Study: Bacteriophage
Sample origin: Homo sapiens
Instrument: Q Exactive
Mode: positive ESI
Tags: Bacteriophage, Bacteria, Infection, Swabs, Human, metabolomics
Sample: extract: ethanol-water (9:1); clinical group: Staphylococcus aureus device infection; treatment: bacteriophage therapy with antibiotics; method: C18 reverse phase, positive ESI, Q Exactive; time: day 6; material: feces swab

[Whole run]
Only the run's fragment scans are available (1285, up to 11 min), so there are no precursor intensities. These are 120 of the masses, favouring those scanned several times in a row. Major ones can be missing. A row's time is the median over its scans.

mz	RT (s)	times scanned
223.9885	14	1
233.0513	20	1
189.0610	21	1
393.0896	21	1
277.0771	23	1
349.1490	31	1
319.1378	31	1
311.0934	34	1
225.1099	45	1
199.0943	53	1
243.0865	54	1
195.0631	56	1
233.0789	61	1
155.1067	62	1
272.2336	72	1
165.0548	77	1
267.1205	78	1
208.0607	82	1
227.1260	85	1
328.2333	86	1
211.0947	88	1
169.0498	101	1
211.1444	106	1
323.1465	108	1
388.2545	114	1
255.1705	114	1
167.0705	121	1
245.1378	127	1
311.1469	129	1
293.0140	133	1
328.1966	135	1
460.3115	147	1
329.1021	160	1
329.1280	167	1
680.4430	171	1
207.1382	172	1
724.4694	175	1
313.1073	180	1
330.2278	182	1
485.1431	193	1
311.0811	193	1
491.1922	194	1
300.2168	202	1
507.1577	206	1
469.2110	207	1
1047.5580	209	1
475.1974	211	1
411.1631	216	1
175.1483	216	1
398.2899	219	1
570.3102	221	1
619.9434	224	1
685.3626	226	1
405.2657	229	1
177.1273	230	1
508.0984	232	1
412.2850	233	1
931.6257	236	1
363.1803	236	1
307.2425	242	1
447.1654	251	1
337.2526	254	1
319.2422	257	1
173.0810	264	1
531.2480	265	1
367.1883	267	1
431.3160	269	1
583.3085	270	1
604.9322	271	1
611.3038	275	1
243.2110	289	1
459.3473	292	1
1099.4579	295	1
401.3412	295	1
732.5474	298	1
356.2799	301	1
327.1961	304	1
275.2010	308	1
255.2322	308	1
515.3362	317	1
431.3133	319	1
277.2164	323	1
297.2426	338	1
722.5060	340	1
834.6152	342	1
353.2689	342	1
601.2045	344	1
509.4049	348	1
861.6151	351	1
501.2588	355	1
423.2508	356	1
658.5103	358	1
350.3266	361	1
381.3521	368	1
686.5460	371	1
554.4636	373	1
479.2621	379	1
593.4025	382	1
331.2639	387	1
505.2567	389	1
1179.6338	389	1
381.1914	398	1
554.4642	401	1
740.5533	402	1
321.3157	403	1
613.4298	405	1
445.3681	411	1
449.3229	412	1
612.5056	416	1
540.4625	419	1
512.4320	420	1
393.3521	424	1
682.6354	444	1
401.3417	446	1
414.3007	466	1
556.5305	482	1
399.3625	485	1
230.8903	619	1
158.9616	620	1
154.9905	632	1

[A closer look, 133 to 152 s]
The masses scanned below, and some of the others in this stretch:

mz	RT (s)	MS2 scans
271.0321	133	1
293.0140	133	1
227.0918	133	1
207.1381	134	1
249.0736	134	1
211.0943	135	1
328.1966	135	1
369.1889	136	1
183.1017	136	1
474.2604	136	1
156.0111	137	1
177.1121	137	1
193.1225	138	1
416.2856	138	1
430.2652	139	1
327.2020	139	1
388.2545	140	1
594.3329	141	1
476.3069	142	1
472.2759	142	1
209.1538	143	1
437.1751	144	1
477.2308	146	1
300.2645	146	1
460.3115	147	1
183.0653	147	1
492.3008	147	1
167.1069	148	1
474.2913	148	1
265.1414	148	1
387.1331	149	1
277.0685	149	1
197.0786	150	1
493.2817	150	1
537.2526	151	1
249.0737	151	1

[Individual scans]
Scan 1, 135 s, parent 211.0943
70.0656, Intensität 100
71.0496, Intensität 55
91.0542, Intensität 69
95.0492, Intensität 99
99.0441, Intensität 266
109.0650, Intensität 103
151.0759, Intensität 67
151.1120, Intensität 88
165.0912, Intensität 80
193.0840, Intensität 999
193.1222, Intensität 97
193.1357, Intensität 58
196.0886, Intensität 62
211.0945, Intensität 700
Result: C9H16NaO4+; most likely C9H16O4 as [M+Na]+. No structure assigned.
Assigned peaks: 211.0945 = precursor; 193.0840 = C9H14NaO3+ loss of H2O; 151.0759 = C9H11O2+; 109.0650 = C7H9O+; 99.0441 = C5H7O2+; 95.0492 = C6H7O+; 91.0542 = C7H7+; 71.0496 = C4H7O+
Structure candidates for C9H16O4 [M+Na]+, most likely first: Azelaic acid, O=C(O)CCCCCCCC(=O)O: 0.30; Eucommiol, OCCC1C(CO)=C(CO)CC1O: 0.05; something else: 0.65

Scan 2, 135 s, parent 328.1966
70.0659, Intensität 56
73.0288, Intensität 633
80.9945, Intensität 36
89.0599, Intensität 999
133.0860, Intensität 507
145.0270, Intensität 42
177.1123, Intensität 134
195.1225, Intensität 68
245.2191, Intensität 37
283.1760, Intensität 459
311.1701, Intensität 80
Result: The ion is C13H30NO8+.
Assigned peaks: 311.1701 = C13H27O8+ loss of NH3; 283.1760 = C12H27O7+ loss of CH3NO; 195.1225 = C8H19O5+; 177.1123 = C8H17O4+; 133.0860 = C6H13O3+; 89.0599 = C4H9O2+; 73.0288 = C3H5O2+

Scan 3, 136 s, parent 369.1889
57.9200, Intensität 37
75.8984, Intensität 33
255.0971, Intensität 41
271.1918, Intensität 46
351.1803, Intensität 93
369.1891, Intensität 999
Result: Best ion formula, uncertain: C17H30NaO7+. A better scan would help confirm this.

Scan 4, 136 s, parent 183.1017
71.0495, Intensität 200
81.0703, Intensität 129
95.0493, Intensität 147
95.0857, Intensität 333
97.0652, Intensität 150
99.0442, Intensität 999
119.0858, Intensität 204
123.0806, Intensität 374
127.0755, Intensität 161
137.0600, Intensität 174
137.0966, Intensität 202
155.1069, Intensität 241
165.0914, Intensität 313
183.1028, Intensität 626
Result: The ion is C10H15O3+.
Assigned peaks: 183.1028 = precursor; 165.0914 = C10H13O2+ loss of H2O; 155.1069 = C9H15O2+ loss of CO; 137.0966 = C9H13O+ loss of CH2O2; 137.0600 = C8H9O2+ loss of C2H6O; 127.0755 = C7H11O2+ loss of C3H4O; 123.0806 = C8H11O+ loss of C2H4O2; 119.0858 = C9H11+ loss of CH2O2 + H2O; 99.0442 = C5H7O2+ loss of C5H8O; 97.0652 = C6H9O+ loss of C4H6O2; 95.0857 = C7H11+ loss of C3H4O3; 95.0493 = C6H7O+ loss of C4H8O2; 81.0703 = C6H9+; 71.0495 = C4H7O+

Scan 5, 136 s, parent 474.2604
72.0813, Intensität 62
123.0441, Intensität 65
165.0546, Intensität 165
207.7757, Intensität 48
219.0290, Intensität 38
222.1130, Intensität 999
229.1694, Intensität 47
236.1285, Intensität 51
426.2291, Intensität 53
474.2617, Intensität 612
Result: [M+H]+ of C25H35N3O6, probably Di-dihydrocaffeoyl spermidine, O=C(CCc1ccc(O)c(O)c1)NCCCCNCCCNC(=O)CCc1ccc(O)c(O)c1. Class: Phenols.
Assigned peaks: 474.2617 = precursor; 236.1285 = C13H18NO3+ (piece *CCCCNC(=O)CCc1ccc(O)c(O)c1); 229.1694 = C15H21N2+; 222.1130 = C12H16NO3+ (piece *CCCNC(=O)CCc1ccc(O)c(O)c1); 165.0546 = C9H9O3+ (piece *C(=O)CCc1ccc(O)c(O)c1); 123.0441 = C7H7O2+ (piece *Cc1ccc(O)c(O)c1); 72.0813 = C4H10N+
Structure candidates for C25H35N3O6 [M+H]+, most likely first: Di-dihydrocaffeoyl spermidine, O=C(CCc1ccc(O)c(O)c1)NCCCCNCCCNC(=O)CCc1ccc(O)c(O)c1: 0.81; NCCCCN(CCCNC(=O)CCc1ccc(O)c(O)c1)C(=O)CCc1ccc(O)c(O)c1: 0.06; NCCCNCCCCN(C(=O)CCc1ccc(O)c(O)c1)C(=O)CCc1ccc(O)c(O)c1: 0.03; NCCCN(CCCCNC(=O)CCc1ccc(O)c(O)c1)C(=O)CCc1ccc(O)c(O)c1: 0.03; something else: 0.07

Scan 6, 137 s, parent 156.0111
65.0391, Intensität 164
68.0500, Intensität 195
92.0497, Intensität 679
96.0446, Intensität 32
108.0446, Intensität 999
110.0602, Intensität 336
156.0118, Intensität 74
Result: C6H7NO3S, seen as [M+H-H2O]+; assigned to Sulfanilic acid, Nc1ccc(S(=O)(=O)O)cc1. Class: Benzene and substituted derivatives.
Assigned peaks: 156.0118 = precursor; 108.0446 = C6H6NO+ loss of OS; 92.0497 = C6H6N+ (piece *c1ccc(N)cc1); 68.0500 = C4H6N+ loss of C2O2S; 65.0391 = C5H5+ loss of CHNO2S
Structure candidates for C6H7NO3S [M+H-H2O]+, most likely first: Sulfanilic acid, Nc1ccc(S(=O)(=O)O)cc1: 0.99; something else: 0.01

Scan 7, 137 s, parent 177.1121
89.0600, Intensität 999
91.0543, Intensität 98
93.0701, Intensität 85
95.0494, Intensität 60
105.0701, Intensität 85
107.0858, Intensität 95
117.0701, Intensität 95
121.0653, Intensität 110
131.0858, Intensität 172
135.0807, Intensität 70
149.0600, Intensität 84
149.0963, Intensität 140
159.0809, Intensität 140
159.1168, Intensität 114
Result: The ion is C8H17O4+. Possibly formed in the source.
Assigned peaks: 105.0701 = C8H9+; 95.0494 = C6H7O+; 93.0701 = C7H9+; 91.0543 = C7H7+; 89.0600 = C4H9O2+ loss of C4H8O2

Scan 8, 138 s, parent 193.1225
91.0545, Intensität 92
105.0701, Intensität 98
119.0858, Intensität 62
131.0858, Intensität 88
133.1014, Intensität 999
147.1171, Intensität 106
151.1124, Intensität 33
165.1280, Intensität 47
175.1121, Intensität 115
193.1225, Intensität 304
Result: The ion is C12H17O2+.
Assigned peaks: 193.1225 = precursor; 175.1121 = C12H15O+ loss of H2O; 165.1280 = C11H17O+ loss of CO; 147.1171 = C11H15+ loss of CH2O2; 133.1014 = C10H13+ loss of C2H4O2; 131.0858 = C10H11+ loss of C2H6O2; 119.0858 = C9H11+ loss of C3H6O2; 105.0701 = C8H9+ loss of C4H8O2; 91.0545 = C7H7+

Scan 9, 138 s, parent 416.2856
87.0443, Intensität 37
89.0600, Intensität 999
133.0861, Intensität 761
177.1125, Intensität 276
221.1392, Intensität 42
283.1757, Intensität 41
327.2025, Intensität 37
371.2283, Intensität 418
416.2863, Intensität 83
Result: C18H42NO9+; most likely C18H38O9 as [M+NH4]+. No structure assigned.
Assigned peaks: 416.2863 = precursor; 371.2283 = C16H35O9+ loss of C2H7N; 283.1757 = C12H27O7+; 221.1392 = C10H21O5+; 177.1125 = C8H17O4+; 133.0861 = C6H13O3+; 89.0600 = C4H9O2+
Structure candidates for C18H38O9 [M+NH4]+, most likely first: 3,6,9,12,15,18,21,24-octaoxahexacosan-1-ol, CCOCCOCCOCCOCCOCCOCCOCCOCCO: 0.41; something else: 0.59

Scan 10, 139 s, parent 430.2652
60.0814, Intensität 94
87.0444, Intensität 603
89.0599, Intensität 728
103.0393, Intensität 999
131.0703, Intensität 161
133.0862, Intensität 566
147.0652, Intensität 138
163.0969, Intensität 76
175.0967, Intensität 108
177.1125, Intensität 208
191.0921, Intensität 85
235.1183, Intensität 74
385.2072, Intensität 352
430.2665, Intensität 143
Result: Tentatively CCOC(=O)COCCOCCOCCOCCOCCOCCOCCO (C18H36O10, [M+NH4]+).
Assigned peaks: 430.2665 = precursor; 385.2072 = C16H33O10+ loss of C2H7N; 235.1183 = C10H19O6+; 191.0921 = C8H15O5+; 177.1125 = C8H17O4+; 175.0967 = C8H15O4+; 163.0969 = C7H15O4+; 147.0652 = C6H11O4+; 133.0862 = C6H13O3+; 131.0703 = C6H11O3+; 103.0393 = C4H7O3+; 89.0599 = C4H9O2+; 87.0444 = C4H7O2+
Structure candidates for C18H36O10 [M+NH4]+, most likely first: CCOC(=O)COCCOCCOCCOCCOCCOCCOCCO: 0.68; COC(=O)CCOCCOCCOCCOCCOCCOCCOCCO: 0.05; something else: 0.27

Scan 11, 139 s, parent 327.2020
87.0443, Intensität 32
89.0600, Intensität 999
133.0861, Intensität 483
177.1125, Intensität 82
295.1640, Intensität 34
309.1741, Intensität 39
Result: C14H30O8, seen as [M+H]+; assigned to heptaethylene glycol, OCCOCCOCCOCCOCCOCCOCCO.
Assigned peaks: 177.1125 = C8H17O4+ (piece *CCOCCOCCOCCO); 133.0861 = C6H13O3+ (piece *CCOCCOCCO); 89.0600 = C4H9O2+ (piece *CCOCCO)
Structure candidates for C14H30O8 [M+H]+, most likely first: heptaethylene glycol, OCCOCCOCCOCCOCCOCCOCCO: 0.97; something else: 0.03

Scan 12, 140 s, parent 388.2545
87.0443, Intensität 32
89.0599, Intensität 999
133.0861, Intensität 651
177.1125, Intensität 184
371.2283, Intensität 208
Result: C16H34O9, seen as [M+NH4]+; assigned to Octaethylene glycol, OCCOCCOCCOCCOCCOCCOCCOCCO.
Assigned peaks: 371.2283 = C16H35O9+ loss of NH3; 177.1125 = C8H17O4+ (piece *CCOCCOCCOCCO); 133.0861 = C6H13O3+ (piece *CCOCCOCCO); 89.0599 = C4H9O2+ (piece *CCOCCO)
Structure candidates for C16H34O9 [M+NH4]+, most likely first: Octaethylene glycol, OCCOCCOCCOCCOCCOCCOCCOCCO: 0.91; something else: 0.09

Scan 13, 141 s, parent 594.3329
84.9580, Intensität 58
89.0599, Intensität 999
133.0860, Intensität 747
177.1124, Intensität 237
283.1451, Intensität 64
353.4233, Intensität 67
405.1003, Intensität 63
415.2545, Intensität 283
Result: C24H52NO15+; most likely C24H48O15 as [M+NH4]+. No structure assigned.
Assigned peaks: 415.2545 = C18H39O10+; 177.1124 = C8H17O4+; 133.0860 = C6H13O3+; 89.0599 = C4H9O2+
Structure candidates for C24H48O15 [M+NH4]+, most likely first: OCCOCCOCCOCCOCCOCCOCCOCCOCCOC1OC(CO)C(O)C(O)C1O (in silico): 0.21; something else: 0.79

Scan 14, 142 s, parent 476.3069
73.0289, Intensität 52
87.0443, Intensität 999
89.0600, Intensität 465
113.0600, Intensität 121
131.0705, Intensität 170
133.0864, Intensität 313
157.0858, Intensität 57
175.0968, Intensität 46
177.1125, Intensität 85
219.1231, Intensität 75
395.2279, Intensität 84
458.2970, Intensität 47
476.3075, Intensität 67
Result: [M+NH4]+ of C20H42O11, probably decaethylene glycol, OCCOCCOCCOCCOCCOCCOCCOCCOCCOCCO.
Assigned peaks: 476.3075 = precursor; 458.2970 = C20H44NO10+ loss of H2O; 395.2279 = C18H35O9+; 219.1231 = C10H19O5+; 177.1125 = C8H17O4+ (piece *CCOCCOCCOCCO); 175.0968 = C8H15O4+; 157.0858 = C8H13O3+; 133.0864 = C6H13O3+ (piece *CCOCCOCCO); 131.0705 = C6H11O3+; 113.0600 = C6H9O2+; 89.0600 = C4H9O2+ (piece *CCOCCO); 87.0443 = C4H7O2+; 73.0289 = C3H5O2+
Structure candidates for C20H42O11 [M+NH4]+, most likely first: decaethylene glycol, OCCOCCOCCOCCOCCOCCOCCOCCOCCOCCO: 0.72; COC(COCCOCCOCCOCCOCCOCCOCCOCCO)OC: 0.03; something else: 0.25

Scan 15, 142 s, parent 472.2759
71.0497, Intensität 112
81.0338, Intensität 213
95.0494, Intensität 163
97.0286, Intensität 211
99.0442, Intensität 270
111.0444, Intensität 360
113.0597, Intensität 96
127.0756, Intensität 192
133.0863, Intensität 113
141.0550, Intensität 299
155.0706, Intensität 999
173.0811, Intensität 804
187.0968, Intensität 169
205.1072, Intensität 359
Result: C20H42NO11+; most likely C20H38O11 as [M+NH4]+. No structure assigned.
Assigned peaks: 205.1072 = C9H17O5+; 187.0968 = C9H15O4+; 173.0811 = C8H13O4+; 155.0706 = C8H11O3+; 141.0550 = C7H9O3+; 133.0863 = C6H13O3+; 127.0756 = C7H11O2+; 113.0597 = C6H9O2+; 111.0444 = C6H7O2+; 99.0442 = C5H7O2+; 97.0286 = C5H5O2+; 95.0494 = C6H7O+; 81.0338 = C5H5O+; 71.0497 = C4H7O+
Structure candidates for C20H38O11 [M+NH4]+, most likely first: COCC1OC(OC2(COC)OC(COC)C(OC)C2OC)C(OC)C(OC)C1OC: 0.09; Methyl cellulose, COCC1OC(OC2C(COC)OC(OC)C(OC)C2OC)C(OC)C(OC)C1OC: 0.09; COCC1OC(OC2C(OC)OC(COC)C(OC)C2OC)C(OC)C(OC)C1OC: 0.04; COCC1OC(OCC2OC(COC)(OC)C(OC)C2OC)C(OC)C(OC)C1OC: 0.03; something else: 0.75

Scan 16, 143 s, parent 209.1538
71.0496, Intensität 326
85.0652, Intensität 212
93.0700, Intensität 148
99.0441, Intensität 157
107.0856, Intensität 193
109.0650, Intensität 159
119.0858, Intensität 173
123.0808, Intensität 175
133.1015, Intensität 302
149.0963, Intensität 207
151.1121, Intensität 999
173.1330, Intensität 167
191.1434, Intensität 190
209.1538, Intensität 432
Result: The ion is C13H21O2+.
Assigned peaks: 209.1538 = precursor; 191.1434 = C13H19O+ loss of H2O; 173.1330 = C13H17+ loss of 2 H2O; 151.1121 = C10H15O+ loss of C3H6O; 149.0963 = C10H13O+ loss of C3H8O; 133.1015 = C10H13+ loss of C3H8O2; 123.0808 = C8H11O+ loss of C5H10O; 119.0858 = C9H11+ loss of C4H10O2; 109.0650 = C7H9O+; 107.0856 = C8H11+; 99.0441 = C5H7O2+; 93.0700 = C7H9+; 85.0652 = C5H9O+; 71.0496 = C4H7O+

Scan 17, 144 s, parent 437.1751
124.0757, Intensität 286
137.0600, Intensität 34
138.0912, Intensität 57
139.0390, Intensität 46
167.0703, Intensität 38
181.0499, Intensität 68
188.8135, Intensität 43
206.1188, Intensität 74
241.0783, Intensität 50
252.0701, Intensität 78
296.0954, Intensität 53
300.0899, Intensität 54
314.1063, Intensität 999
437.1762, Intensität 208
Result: Low-mass fragments fit 138.0912 C8H12NO+, 124.0757 C7H10NO+. No formula scored well. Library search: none.

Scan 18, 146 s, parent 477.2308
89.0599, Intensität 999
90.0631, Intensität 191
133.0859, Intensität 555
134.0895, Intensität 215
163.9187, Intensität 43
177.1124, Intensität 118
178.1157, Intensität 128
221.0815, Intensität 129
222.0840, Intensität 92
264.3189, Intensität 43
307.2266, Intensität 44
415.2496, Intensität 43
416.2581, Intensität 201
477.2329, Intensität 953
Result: Comes out with scan 15, and the two masses fit one molecule, C20H38O11, as [M+NH4]+ there and [M+Na]+ here. That would make the ion C20H38NaO11+.
Assigned peaks: 477.2329 = precursor; 307.2266 = C19H31O3+; 221.0815 = C12H13O4+; 177.1124 = C8H17O4+; 133.0859 = C6H13O3+; 89.0599 = C4H9O2+

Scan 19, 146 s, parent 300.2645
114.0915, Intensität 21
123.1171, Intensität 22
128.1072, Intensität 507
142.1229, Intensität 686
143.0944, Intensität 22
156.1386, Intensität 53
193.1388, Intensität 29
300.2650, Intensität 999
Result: Best ion formula, uncertain: C16H34N3O2+. A better scan would help confirm this.
Assigned peaks: 300.2650 = precursor; 156.1386 = C9H18NO+; 142.1229 = C8H16NO+; 128.1072 = C7H14NO+

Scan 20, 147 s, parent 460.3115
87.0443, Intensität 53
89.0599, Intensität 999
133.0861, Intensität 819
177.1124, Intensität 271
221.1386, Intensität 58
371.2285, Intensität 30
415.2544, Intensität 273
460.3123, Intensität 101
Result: Tentatively PEG-10EO, CCOCCOCCOCCOCCOCCOCCOCCOCCOCCO (C20H42O10, [M+NH4]+). Class: Organooxygen compounds.
Assigned peaks: 460.3123 = precursor; 415.2544 = C18H39O10+ loss of C2H7N; 221.1386 = C10H21O5+; 177.1124 = C8H17O4+; 133.0861 = C6H13O3+; 89.0599 = C4H9O2+; 87.0443 = C4H7O2+
Structure candidates for C20H42O10 [M+NH4]+, most likely first: PEG-10EO, CCOCCOCCOCCOCCOCCOCCOCCOCCOCCO: 0.55; something else: 0.45

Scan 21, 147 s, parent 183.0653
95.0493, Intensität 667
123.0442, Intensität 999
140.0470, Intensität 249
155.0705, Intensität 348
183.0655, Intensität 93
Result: Level 2: Syringaldehyde | C9H10O4 | [M+H]+ | COc1cc(C=O)cc(OC)c1O.
Assigned peaks: 183.0655 = precursor; 155.0705 = C8H11O3+ loss of CO; 140.0470 = C7H8O3+•; 123.0442 = C7H7O2+ loss of C2H4O2; 95.0493 = C6H7O+ loss of C3H4O3

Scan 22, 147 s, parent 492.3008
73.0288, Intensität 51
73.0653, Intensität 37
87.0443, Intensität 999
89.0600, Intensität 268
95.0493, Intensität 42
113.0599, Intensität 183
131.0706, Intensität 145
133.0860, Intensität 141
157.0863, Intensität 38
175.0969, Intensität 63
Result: [M+NH4]+ of C20H42O12; a weak lead is OCCOCCOCCOCCOCCOOCCOCCOCCOCCOCCO or something close to it.
Assigned peaks: 175.0969 = C8H15O4+; 133.0860 = C6H13O3+; 131.0706 = C6H11O3+; 113.0599 = C6H9O2+; 95.0493 = C6H7O+; 89.0600 = C4H9O2+; 87.0443 = C4H7O2+; 73.0288 = C3H5O2+
Structure candidates for C20H42O12 [M+NH4]+, most likely first: OCCOCCOCCOCCOCCOOCCOCCOCCOCCOCCO: 0.20; something else: 0.80

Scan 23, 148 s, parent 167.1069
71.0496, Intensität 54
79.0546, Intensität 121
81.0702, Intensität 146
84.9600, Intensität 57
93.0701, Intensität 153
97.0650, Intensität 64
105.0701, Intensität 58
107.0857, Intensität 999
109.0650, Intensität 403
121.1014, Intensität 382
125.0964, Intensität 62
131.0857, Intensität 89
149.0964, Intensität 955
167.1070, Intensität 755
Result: The ion is C10H15O2+.
Assigned peaks: 167.1070 = precursor; 149.0964 = C10H13O+ loss of H2O; 131.0857 = C10H11+ loss of 2 H2O; 125.0964 = C8H13O+ loss of C2H2O; 121.1014 = C9H13+ loss of CH2O2; 109.0650 = C7H9O+ loss of C3H6O; 107.0857 = C8H11+ loss of C2H4O2; 105.0701 = C8H9+ loss of C2H6O2; 97.0650 = C6H9O+ loss of C4H6O; 93.0701 = C7H9+ loss of C3H6O2; 81.0702 = C6H9+ loss of C4H6O2; 79.0546 = C6H7+ loss of C4H8O2; 71.0496 = C4H7O+ loss of C6H8O

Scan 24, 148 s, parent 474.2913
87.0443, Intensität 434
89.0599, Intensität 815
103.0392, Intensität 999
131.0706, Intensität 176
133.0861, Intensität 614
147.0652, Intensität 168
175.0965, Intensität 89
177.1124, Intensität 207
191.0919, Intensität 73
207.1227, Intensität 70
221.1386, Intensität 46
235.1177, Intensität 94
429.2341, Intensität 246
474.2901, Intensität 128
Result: C20H44NO11+; most likely C20H40O11 as [M+NH4]+. No structure assigned.
Assigned peaks: 474.2901 = precursor; 429.2341 = C18H37O11+ loss of C2H7N; 235.1177 = C10H19O6+; 221.1386 = C10H21O5+; 207.1227 = C9H19O5+; 191.0919 = C8H15O5+; 177.1124 = C8H17O4+; 175.0965 = C8H15O4+; 147.0652 = C6H11O4+; 133.0861 = C6H13O3+; 131.0706 = C6H11O3+; 103.0392 = C4H7O3+; 89.0599 = C4H9O2+; 87.0443 = C4H7O2+
Structure candidates for C20H40O11 [M+NH4]+, most likely first: CCOC(=O)COCCOCCOCCOCCOCCOCCOCCOCCO (in silico): 0.19; something else: 0.81

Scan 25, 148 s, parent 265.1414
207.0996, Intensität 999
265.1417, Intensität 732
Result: C13H22NaO4+; most likely C13H22O4 as [M+Na]+. No structure assigned.
Assigned peaks: 265.1417 = precursor; 207.0996 = C10H16NaO3+ loss of C3H6O

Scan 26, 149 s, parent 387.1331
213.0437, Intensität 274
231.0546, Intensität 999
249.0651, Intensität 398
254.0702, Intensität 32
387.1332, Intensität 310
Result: Ranked ion formulas (unconfirmed): C15H23N4O6S+ 0.09. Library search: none.

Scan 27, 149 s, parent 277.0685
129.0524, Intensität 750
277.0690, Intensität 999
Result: Tentatively 2-[2-(2-hydroxyethoxy)ethoxycarbonyl]benzoic acid, O=C(O)c1ccccc1C(=O)OCCOCCO (C12H14O6, [M+Na]+).
Assigned peaks: 277.0690 = precursor; 129.0524 = C4H10NaO3+
Structure candidates for C12H14O6 [M+Na]+, most likely first: 2-[2-(2-hydroxyethoxy)ethoxycarbonyl]benzoic acid, O=C(O)c1ccccc1C(=O)OCCOCCO: 0.62; something else: 0.38

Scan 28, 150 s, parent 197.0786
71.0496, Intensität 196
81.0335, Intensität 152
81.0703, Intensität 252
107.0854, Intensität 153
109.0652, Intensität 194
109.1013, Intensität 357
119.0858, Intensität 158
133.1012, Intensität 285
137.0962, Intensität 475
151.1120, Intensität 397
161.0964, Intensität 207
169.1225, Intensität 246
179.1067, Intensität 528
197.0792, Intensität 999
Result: Best ion formula, uncertain: C8H14NaO4+.
Assigned peaks: 197.0792 = precursor; 109.0652 = C7H9O+; 81.0703 = C6H9+; 81.0335 = C5H5O+; 71.0496 = C4H7O+
Structure candidates for C8H14O4 [M+Na]+, most likely first: Suberic acid, O=C(O)CCCCCCC(=O)O: 0.13; something else: 0.87

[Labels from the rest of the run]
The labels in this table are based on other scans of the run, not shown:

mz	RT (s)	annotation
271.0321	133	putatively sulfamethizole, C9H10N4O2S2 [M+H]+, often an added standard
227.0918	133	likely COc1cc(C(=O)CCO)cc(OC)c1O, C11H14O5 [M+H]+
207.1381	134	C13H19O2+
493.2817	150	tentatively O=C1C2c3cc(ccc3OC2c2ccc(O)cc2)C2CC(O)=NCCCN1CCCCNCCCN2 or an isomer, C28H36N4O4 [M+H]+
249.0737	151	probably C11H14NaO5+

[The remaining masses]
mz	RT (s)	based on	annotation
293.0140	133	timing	probably [M+Na]+ of the molecule that gives 271.0321 (putatively sulfamethizole), often an added standard
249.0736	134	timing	probably [M+Na]+ of the molecule that gives 227.0918 (likely COc1cc(C(=O)CCO)cc(OC)c1O)
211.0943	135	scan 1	probably C9H16O4 [M+Na]+
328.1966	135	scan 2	C13H30NO8+
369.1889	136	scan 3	tentatively C17H30NaO7+
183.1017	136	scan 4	C10H15O3+
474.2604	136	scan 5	likely Di-dihydrocaffeoyl spermidine, C25H35N3O6 [M+H]+
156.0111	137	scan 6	Sulfanilic acid, C6H7NO3S [M+H-H2O]+, usually a lab contaminant
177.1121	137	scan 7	C8H17O4+
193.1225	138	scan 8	C12H17O2+
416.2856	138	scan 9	probably C18H38O9 [M+NH4]+, in a PEG-type series, so probably a contaminant
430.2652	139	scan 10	tentatively CCOC(=O)COCCOCCOCCOCCOCCOCCOCCO, C18H36O10 [M+NH4]+, usually a lab contaminant
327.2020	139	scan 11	heptaethylene glycol, C14H30O8 [M+H]+, usually a lab contaminant
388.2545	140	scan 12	Octaethylene glycol, C16H34O9 [M+NH4]+, usually a lab contaminant
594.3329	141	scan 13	probably C24H48O15 [M+NH4]+
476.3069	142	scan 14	likely decaethylene glycol, C20H42O11 [M+NH4]+, usually a lab contaminant
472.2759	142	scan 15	probably C20H38O11 [M+NH4]+
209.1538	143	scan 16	C13H21O2+
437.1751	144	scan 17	unassigned
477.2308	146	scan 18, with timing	probably [M+Na]+ of the molecule that gives 472.2759 (C20H38O11)
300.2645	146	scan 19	tentatively C16H34N3O2+
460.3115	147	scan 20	tentatively PEG-10EO, C20H42O10 [M+NH4]+, usually a lab contaminant
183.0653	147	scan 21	putatively Syringaldehyde, C9H10O4 [M+H]+
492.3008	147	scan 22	tentatively OCCOCCOCCOCCOCCOOCCOCCOCCOCCOCCO or an isomer, C20H42O12 [M+NH4]+, usually a lab contaminant
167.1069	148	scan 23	C10H15O2+
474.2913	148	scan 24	probably C20H40O11 [M+NH4]+
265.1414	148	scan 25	probably C13H22O4 [M+Na]+
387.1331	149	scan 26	unassigned
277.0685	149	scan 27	tentatively 2-[2-(2-hydroxyethoxy)ethoxycarbonyl]benzoic acid, C12H14O6 [M+Na]+, usually a lab contaminant
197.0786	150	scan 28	tentatively C8H14NaO4+
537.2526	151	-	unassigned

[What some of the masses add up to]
- At 133 s, 2 masses probably come from one molecule, putatively sulfamethizole (C9H10N4O2S2), often an added standard: 271.0321 [M+H]+ and 293.0140 [M+Na]+.
- At 133 s, 2 masses probably come from one molecule, likely COc1cc(C(=O)CCO)cc(OC)c1O (C11H14O5): 227.0918 [M+H]+ and 249.0736 [M+Na]+.
- At 142 s, 2 masses probably come from one molecule, C20H38O11: 472.2759 [M+NH4]+ and 477.2308 [M+Na]+.